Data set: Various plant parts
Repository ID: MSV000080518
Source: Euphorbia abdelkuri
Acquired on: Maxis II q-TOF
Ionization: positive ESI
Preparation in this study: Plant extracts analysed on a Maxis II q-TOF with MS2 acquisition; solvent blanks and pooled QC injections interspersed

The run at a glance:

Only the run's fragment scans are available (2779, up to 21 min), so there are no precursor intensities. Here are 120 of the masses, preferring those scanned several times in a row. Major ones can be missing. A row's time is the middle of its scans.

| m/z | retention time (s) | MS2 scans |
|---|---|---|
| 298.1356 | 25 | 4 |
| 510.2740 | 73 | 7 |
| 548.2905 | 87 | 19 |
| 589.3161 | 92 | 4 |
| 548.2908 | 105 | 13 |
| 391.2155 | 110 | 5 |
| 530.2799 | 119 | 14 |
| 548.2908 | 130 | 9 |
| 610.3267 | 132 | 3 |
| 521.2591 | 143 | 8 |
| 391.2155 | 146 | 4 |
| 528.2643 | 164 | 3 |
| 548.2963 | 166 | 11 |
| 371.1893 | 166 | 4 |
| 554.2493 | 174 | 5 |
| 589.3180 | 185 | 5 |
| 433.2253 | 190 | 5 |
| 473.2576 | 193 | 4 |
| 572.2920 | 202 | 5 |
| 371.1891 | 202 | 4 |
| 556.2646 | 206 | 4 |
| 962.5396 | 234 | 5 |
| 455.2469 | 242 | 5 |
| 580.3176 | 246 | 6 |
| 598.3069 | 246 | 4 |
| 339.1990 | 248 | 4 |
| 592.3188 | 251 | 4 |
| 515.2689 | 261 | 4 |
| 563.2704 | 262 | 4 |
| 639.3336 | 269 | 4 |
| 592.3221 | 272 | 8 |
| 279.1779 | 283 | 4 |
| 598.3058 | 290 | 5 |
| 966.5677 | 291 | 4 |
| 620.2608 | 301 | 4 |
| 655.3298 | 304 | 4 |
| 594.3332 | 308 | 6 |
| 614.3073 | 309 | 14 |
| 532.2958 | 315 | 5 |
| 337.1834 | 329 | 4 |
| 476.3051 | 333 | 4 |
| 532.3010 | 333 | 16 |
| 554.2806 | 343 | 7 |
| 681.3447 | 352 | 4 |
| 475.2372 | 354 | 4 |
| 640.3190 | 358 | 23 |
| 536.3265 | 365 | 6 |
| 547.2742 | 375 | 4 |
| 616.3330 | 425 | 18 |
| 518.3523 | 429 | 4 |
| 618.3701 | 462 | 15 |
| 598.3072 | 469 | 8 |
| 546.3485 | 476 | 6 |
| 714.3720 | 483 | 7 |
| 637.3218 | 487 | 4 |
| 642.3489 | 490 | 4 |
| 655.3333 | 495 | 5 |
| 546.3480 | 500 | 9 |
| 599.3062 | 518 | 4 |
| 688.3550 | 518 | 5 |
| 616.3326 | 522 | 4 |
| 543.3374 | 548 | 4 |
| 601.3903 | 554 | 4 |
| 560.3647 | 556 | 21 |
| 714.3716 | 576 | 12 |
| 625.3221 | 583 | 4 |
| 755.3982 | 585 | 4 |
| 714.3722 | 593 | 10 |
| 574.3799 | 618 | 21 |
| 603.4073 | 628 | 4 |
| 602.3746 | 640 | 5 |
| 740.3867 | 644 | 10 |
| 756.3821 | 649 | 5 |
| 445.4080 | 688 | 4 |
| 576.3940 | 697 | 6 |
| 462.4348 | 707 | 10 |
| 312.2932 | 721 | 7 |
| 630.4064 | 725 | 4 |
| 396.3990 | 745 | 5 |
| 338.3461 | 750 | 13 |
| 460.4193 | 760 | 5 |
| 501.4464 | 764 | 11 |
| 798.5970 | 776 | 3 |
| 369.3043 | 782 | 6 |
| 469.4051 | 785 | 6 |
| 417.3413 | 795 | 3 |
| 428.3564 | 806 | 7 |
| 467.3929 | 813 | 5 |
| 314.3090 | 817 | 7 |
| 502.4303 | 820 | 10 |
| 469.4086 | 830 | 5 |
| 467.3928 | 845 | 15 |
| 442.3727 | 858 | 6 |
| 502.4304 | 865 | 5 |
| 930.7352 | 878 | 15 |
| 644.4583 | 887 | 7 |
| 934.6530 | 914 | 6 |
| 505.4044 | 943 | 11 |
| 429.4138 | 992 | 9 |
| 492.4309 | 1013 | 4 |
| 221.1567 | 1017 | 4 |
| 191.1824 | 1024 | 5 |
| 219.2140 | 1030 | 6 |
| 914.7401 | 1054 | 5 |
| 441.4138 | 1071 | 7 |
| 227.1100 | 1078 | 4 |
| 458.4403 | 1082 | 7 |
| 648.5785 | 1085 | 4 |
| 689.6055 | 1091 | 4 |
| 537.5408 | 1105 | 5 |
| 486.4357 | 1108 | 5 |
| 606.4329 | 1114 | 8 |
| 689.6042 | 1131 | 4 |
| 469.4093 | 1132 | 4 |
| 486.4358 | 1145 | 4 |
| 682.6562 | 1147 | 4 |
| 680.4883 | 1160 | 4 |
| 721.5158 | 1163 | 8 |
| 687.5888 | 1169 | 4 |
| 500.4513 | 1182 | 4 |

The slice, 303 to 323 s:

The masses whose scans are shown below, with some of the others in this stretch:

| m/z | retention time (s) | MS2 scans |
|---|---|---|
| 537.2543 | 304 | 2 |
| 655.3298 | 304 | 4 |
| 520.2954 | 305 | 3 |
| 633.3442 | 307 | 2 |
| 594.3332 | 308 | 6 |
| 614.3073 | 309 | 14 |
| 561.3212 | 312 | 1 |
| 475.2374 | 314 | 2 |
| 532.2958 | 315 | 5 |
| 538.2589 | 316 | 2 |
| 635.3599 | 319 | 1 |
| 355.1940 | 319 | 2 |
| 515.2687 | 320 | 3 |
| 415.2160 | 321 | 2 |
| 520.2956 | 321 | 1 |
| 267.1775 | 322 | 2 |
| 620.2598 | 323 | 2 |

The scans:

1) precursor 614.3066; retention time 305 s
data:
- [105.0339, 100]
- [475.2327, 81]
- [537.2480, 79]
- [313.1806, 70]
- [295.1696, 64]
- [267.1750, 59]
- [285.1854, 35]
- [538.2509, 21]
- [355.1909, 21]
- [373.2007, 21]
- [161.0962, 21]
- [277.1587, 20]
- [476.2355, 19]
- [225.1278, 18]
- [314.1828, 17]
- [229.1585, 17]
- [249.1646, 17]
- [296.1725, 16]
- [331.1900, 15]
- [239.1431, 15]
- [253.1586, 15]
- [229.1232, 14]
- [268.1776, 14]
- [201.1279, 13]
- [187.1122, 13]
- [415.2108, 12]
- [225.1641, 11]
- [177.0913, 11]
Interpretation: Formula candidates: C30H49NO10P+ 0.20.

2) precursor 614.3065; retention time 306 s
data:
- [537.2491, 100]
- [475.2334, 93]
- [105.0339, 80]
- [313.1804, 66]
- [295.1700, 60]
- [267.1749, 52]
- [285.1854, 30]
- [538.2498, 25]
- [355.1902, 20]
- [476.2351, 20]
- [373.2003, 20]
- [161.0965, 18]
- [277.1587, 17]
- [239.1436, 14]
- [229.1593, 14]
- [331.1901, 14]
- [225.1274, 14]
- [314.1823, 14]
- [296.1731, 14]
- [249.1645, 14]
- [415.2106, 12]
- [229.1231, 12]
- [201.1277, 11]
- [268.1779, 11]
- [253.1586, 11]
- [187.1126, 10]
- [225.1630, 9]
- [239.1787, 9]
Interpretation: Formula candidates: C30H49NO10P+ 0.18.

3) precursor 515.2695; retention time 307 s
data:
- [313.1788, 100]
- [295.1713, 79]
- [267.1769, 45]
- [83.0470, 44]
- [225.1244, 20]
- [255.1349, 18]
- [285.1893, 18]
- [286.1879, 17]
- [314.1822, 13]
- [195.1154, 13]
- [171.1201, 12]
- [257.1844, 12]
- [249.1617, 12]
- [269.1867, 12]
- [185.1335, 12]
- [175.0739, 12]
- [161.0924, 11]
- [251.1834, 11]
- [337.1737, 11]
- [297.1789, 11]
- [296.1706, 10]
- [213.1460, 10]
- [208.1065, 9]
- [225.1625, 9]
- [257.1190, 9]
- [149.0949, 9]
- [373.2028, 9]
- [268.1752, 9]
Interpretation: Tentative composition C29H39O8+. This scan alone may not settle the call.
Peaks: 149.0949: C10H13O+; 175.0739: C11H11O2+; 185.1335: C14H17+; 195.1154: C15H15+; 213.1460: C12H21O3+; 225.1244: C16H17O+; 225.1625: C17H21+; 249.1617: C19H21+; 251.1834: C12H27O5+; 255.1349: C17H19O2+; 257.1190: C16H17O3+; 269.1867: C19H25O+; 373.2028: C22H29O5+ (C7H10O3 lost)

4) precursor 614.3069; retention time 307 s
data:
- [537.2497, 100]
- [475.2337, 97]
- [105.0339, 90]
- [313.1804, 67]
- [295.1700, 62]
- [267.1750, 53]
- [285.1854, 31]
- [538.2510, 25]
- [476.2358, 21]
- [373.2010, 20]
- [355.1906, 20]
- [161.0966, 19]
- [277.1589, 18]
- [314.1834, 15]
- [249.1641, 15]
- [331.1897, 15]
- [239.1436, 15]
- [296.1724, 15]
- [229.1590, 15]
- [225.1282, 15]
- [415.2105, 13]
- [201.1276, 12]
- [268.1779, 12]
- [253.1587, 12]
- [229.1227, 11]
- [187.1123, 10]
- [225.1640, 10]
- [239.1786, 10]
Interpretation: Formula candidates: C30H49NO10P+ 0.21.

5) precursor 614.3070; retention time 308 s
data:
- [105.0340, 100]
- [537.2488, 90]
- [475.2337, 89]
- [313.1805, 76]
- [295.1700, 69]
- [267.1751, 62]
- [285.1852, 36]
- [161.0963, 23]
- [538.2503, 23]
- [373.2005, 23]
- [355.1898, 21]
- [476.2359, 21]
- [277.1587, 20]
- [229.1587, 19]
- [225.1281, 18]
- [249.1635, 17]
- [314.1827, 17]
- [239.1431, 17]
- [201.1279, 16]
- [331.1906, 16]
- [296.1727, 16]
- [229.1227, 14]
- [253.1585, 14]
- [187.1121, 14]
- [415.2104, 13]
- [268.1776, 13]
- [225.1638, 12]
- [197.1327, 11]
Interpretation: Formula candidates: C30H49NO10P+ 0.20.

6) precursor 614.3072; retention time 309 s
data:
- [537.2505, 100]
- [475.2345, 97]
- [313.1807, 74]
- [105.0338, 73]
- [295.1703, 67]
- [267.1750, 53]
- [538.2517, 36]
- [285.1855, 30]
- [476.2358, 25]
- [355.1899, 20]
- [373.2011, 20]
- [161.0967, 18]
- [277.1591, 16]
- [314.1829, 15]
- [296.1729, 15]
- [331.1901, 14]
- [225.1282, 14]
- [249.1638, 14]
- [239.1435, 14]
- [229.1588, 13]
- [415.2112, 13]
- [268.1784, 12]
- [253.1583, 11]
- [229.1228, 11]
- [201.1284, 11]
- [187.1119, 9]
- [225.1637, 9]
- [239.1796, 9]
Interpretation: Formula candidates: C30H49NO10P+ 0.21.

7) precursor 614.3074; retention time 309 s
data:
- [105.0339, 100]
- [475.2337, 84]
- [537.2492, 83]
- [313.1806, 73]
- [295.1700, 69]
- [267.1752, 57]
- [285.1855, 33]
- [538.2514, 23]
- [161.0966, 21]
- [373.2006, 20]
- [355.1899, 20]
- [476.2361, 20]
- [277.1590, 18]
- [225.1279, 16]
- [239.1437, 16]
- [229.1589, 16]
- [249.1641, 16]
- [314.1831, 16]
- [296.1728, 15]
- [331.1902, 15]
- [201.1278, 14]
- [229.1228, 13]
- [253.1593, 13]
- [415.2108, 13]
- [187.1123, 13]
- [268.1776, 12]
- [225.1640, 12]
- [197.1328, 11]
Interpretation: Formula candidates: C30H49NO10P+ 0.22.

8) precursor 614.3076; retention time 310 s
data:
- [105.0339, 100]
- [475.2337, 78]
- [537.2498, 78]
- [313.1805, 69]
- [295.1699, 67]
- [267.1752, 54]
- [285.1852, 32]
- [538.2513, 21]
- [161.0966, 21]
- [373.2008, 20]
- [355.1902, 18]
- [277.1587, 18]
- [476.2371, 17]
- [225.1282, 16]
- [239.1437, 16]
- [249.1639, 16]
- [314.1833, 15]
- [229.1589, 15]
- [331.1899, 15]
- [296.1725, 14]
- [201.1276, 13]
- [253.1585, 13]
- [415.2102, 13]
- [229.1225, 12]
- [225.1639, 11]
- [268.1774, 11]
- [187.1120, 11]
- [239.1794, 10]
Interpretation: Formula candidates: C30H49NO10P+ 0.22.

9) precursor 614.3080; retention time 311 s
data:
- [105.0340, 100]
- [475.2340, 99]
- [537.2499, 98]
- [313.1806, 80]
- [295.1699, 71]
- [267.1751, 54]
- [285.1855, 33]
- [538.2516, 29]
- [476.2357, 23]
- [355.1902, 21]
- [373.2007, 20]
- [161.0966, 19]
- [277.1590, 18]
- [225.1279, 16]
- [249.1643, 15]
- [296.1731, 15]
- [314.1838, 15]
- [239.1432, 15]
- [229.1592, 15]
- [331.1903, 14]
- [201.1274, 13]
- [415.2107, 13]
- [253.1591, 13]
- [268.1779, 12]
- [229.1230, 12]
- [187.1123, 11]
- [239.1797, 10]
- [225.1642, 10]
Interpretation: Formula candidates: C30H49NO10P+ 0.21; C37H44NO7+ 0.10.

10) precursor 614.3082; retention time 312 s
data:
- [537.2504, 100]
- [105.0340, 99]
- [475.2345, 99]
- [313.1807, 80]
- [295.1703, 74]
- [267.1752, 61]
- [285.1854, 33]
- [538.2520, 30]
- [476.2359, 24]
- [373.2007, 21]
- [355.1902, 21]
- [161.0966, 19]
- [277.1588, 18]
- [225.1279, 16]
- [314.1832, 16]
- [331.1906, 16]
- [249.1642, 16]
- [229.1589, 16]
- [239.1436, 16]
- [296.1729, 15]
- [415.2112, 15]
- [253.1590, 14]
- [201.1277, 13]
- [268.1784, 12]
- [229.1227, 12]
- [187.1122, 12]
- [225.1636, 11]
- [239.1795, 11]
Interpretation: Formula candidates: C30H49NO10P+ 0.22.

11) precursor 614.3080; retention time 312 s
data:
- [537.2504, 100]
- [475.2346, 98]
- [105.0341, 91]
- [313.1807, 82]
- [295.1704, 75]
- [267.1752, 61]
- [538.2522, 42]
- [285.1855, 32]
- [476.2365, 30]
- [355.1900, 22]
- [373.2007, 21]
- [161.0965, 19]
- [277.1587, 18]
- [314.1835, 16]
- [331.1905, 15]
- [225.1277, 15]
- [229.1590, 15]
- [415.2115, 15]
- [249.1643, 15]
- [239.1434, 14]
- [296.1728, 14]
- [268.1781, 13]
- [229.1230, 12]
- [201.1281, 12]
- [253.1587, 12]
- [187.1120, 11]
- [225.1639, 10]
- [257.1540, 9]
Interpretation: Formula candidates: C30H49NO10P+ 0.21; C37H44NO7+ 0.10.

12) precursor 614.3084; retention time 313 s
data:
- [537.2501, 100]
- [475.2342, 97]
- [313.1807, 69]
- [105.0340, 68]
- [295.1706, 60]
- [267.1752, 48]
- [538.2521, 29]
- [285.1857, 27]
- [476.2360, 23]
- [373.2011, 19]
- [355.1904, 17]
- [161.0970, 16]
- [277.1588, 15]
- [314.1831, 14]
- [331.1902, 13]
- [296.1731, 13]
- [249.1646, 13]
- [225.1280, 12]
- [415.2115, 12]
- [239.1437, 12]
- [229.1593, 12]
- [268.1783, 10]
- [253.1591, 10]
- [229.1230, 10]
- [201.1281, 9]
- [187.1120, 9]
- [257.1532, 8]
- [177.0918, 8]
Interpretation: Formula candidates: C30H49NO10P+ 0.24.

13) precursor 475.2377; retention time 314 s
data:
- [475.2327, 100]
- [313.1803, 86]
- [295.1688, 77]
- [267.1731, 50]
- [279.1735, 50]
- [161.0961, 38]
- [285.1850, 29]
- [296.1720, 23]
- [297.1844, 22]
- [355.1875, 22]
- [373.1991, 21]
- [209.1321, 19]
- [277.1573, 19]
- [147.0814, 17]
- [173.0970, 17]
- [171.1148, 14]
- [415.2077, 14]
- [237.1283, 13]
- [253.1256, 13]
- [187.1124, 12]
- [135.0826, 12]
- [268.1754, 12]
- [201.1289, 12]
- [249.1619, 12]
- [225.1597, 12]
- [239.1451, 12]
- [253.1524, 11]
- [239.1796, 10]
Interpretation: Tentative composition C26H35O8+. This scan alone may not settle the call.
Peaks: 147.0814: C10H11O+; 161.0961: C11H13O+; 171.1148: C13H15+; 173.0970: C12H13O+; 187.1124: C13H15O+; 201.1289: C14H17O+; 209.1321: C16H17+; 237.1283: C17H17O+; 239.1451: C17H19O+; 239.1796: C18H23+; 249.1619: C19H21+; 253.1256: C10H21O7+; 267.1731: C19H23O+; 277.1573: C20H21O+ (C6H14O7 lost); 279.1735: C20H23O+ (C6H12O7 lost); 285.1850: C19H25O2+ (C7H10O6 lost); 297.1844: C20H25O2+ (C6H10O6 lost); 355.1875: C22H27O4+ (C4H8O4 lost); 373.1991: C22H29O5+ (C4H6O3 lost); 415.2077: C24H31O6+ (C2H4O2 lost); 475.2327: precursor

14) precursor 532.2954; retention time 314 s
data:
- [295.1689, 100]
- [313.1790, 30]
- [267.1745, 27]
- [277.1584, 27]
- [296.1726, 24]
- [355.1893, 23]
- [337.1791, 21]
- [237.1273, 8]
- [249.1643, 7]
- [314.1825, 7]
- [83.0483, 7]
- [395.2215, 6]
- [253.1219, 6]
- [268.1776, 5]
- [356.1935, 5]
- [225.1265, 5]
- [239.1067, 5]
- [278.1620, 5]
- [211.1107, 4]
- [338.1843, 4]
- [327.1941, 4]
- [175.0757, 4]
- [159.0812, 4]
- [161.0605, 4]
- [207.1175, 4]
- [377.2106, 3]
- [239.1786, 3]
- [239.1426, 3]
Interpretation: Ion C29H42NO8+, likely [M+NH4]+ of C29H38O8; structure open. Likely class: Prenol lipids. This scan alone may not settle the call.
Peaks: 83.0483: C5H7O+; 211.1107: C15H15O+; 225.1265: C16H17O+; 237.1273: C17H17O+; 239.1067: C16H15O2+; 249.1643: C19H21+; 253.1219: C17H17O2+; 267.1745: C19H23O+; 277.1584: C20H21O+; 327.1941: C21H27O3+; 337.1791: C22H25O3+ (C7H17NO5 lost); 355.1893: C22H27O4+ (C7H15NO4 lost); 395.2215: C25H31O4+ (C4H11NO4 lost)

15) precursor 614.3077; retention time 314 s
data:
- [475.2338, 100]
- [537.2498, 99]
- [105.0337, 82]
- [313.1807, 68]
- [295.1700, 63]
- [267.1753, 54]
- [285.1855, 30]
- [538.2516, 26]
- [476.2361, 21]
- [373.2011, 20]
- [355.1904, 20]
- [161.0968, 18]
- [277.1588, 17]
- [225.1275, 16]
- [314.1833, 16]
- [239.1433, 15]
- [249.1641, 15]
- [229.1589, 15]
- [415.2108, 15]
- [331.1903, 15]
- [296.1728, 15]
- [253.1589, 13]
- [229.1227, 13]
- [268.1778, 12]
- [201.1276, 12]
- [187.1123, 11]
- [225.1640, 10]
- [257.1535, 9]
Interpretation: Formula candidates: C30H49NO10P+ 0.22.

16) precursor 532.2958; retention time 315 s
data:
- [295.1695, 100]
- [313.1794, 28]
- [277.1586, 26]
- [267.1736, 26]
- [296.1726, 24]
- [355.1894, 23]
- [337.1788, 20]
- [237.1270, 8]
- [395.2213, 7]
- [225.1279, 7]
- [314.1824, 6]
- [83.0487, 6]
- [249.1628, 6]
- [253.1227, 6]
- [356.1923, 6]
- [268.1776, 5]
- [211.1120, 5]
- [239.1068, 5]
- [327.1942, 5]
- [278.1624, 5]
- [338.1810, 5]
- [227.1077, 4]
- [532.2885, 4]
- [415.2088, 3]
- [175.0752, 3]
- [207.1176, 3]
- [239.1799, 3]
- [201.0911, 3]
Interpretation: Ion C29H42NO8+, likely [M+NH4]+ of C29H38O8; structure open. Likely class: Prenol lipids. This scan alone may not settle the call.
Peaks: 83.0487: C5H7O+; 211.1120: C15H15O+; 225.1279: C16H17O+; 237.1270: C17H17O+; 239.1068: C16H15O2+; 249.1628: C19H21+; 253.1227: C17H17O2+; 267.1736: C19H23O+; 277.1586: C20H21O+; 327.1942: C21H27O3+; 337.1788: C22H25O3+ (C7H17NO5 lost); 355.1894: C22H27O4+ (C7H15NO4 lost); 395.2213: C25H31O4+ (C4H11NO4 lost); 532.2885: precursor

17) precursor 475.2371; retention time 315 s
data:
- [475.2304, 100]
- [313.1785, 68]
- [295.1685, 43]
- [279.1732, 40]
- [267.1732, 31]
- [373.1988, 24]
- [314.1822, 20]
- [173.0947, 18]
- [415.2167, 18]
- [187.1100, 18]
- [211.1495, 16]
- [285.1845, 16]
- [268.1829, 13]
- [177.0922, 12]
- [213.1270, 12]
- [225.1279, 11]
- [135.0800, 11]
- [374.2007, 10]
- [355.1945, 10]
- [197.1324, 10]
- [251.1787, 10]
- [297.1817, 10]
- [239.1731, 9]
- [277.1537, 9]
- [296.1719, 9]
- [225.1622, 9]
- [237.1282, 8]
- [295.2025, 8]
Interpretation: Tentative composition C26H35O8+. This scan alone may not settle the call.
Peaks: 135.0800: C9H11O+; 173.0947: C12H13O+; 177.0922: C11H13O2+; 187.1100: C13H15O+; 197.1324: C15H17+; 211.1495: C16H19+; 213.1270: C15H17O+; 225.1279: C16H17O+; 225.1622: C17H21+; 237.1282: C17H17O+; 251.1787: C19H23+; 267.1732: C19H23O+; 279.1732: C20H23O+ (C6H12O7 lost); 285.1845: C19H25O2+ (C7H10O6 lost); 295.2025: C21H27O+ (C5H8O7 lost); 297.1817: C20H25O2+ (C6H10O6 lost); 373.1988: C22H29O5+ (C4H6O3 lost); 475.2304: precursor

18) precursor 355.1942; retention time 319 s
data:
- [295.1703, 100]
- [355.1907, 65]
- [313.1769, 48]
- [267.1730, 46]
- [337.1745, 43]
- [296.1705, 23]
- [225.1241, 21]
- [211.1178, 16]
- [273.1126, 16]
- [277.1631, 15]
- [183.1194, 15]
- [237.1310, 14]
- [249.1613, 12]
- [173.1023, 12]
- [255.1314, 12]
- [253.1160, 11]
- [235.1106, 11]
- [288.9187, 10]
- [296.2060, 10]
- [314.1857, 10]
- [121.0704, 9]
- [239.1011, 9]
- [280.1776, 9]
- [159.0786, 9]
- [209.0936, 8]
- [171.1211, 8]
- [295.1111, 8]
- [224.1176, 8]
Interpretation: Tentative composition C22H27O4+. This scan alone may not settle the call.
Peaks: 159.0786: C11H11O+ (C11H16O3 lost); 209.0936: C15H13O+ (C7H14O3 lost); 235.1106: C17H15O+ (C5H12O3 lost); 249.1613: C19H21+ (C3H6O4 lost); 267.1730: C19H23O+ (C3H4O3 lost); 273.1126: C16H17O4+ (C6H10 lost); 355.1907: precursor

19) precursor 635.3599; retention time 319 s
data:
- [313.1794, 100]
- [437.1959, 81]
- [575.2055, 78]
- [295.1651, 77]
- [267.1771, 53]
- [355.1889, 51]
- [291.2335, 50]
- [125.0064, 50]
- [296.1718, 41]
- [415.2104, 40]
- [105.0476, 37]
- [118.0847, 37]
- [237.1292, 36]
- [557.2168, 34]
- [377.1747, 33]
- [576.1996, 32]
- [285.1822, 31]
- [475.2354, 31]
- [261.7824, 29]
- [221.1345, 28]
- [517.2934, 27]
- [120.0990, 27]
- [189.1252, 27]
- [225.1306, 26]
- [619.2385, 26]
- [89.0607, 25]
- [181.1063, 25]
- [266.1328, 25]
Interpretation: By mass alone: 118.0847 C5H12NO2+, 89.0607 C4H9O2+. Often a marker: 89.0607 (polyethylene glycol unit); isomers are possible.

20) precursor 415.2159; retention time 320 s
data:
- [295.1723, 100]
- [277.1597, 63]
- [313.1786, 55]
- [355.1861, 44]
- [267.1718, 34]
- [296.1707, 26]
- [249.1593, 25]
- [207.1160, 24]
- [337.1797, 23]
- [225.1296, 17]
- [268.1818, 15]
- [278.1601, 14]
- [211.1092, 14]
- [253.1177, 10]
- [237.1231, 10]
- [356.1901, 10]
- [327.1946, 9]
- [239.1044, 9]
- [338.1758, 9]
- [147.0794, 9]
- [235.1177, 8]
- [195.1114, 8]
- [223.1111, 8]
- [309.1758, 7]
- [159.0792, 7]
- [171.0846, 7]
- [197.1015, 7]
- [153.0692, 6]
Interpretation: Likely calcium adduct ion: CaC18H35N2O6+.

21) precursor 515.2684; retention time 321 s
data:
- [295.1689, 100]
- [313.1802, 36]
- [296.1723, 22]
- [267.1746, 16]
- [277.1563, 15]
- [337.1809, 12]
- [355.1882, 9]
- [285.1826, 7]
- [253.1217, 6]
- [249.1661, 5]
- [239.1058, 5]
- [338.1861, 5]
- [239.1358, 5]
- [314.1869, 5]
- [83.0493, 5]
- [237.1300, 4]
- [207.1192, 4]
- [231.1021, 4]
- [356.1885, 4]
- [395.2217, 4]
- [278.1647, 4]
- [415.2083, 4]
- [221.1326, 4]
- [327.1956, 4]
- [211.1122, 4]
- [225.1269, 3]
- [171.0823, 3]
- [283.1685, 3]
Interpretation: Tentative composition C29H39O8+. This scan alone may not settle the call.
Peaks: 83.0493: C5H7O+; 231.1021: C14H15O3+; 237.1300: C10H21O6+; 239.1058: C16H15O2+; 249.1661: C19H21+; 253.1217: C17H17O2+; 267.1746: C19H23O+; 277.1563: C20H21O+; 285.1826: C19H25O2+; 337.1809: C22H25O3+ (C7H14O5 lost); 355.1882: C22H27O4+ (C7H12O4 lost)

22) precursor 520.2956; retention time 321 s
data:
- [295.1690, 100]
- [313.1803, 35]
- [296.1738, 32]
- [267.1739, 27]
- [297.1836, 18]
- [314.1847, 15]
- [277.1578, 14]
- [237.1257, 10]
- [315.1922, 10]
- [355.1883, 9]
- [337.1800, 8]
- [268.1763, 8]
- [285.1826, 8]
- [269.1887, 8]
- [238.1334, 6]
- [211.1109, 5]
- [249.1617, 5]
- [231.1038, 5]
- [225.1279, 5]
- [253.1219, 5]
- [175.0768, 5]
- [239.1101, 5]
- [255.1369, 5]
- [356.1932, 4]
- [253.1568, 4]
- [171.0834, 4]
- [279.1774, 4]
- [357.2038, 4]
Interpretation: Ion C28H42NO8+, likely [M+NH4]+ of C28H38O8; structure open.
Peaks: 175.0768: C11H11O2+; 211.1109: C15H15O+; 225.1279: C16H17O+; 237.1257: C17H17O+; 239.1101: C9H19O7+; 249.1617: C19H21+; 253.1219: C17H17O2+; 253.1568: C18H21O+; 255.1369: C17H19O2+; 267.1739: C19H23O+; 269.1887: C19H25O+; 277.1578: C20H21O+; 279.1774: C13H27O6+; 285.1826: C19H25O2+; 297.1836: C20H25O2+; 315.1922: C20H27O3+; 355.1883: C22H27O4+ (C6H15NO4 lost); 357.2038: C22H29O4+ (C6H13NO4 lost)

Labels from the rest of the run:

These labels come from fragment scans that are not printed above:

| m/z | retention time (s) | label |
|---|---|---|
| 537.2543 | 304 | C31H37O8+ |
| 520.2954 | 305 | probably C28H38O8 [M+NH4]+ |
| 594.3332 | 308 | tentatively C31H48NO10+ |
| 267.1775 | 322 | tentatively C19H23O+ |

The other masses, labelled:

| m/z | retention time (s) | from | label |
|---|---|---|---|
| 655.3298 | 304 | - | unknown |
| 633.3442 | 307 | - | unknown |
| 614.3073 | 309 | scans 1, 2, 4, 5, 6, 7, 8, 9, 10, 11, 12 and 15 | unknown |
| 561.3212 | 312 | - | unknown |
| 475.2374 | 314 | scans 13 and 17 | tentatively C26H35O8+ |
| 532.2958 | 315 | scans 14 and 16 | probably C29H38O8 [M+NH4]+ |
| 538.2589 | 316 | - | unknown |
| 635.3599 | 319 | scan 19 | unknown |
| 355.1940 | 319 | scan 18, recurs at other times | tentatively C22H27O4+ (perhaps background, or a peak's tail) |
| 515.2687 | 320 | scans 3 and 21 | tentatively C29H39O8+ |
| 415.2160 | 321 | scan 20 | probably a calcium adduct ion |
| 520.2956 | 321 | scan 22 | probably C28H38O8 [M+NH4]+ |
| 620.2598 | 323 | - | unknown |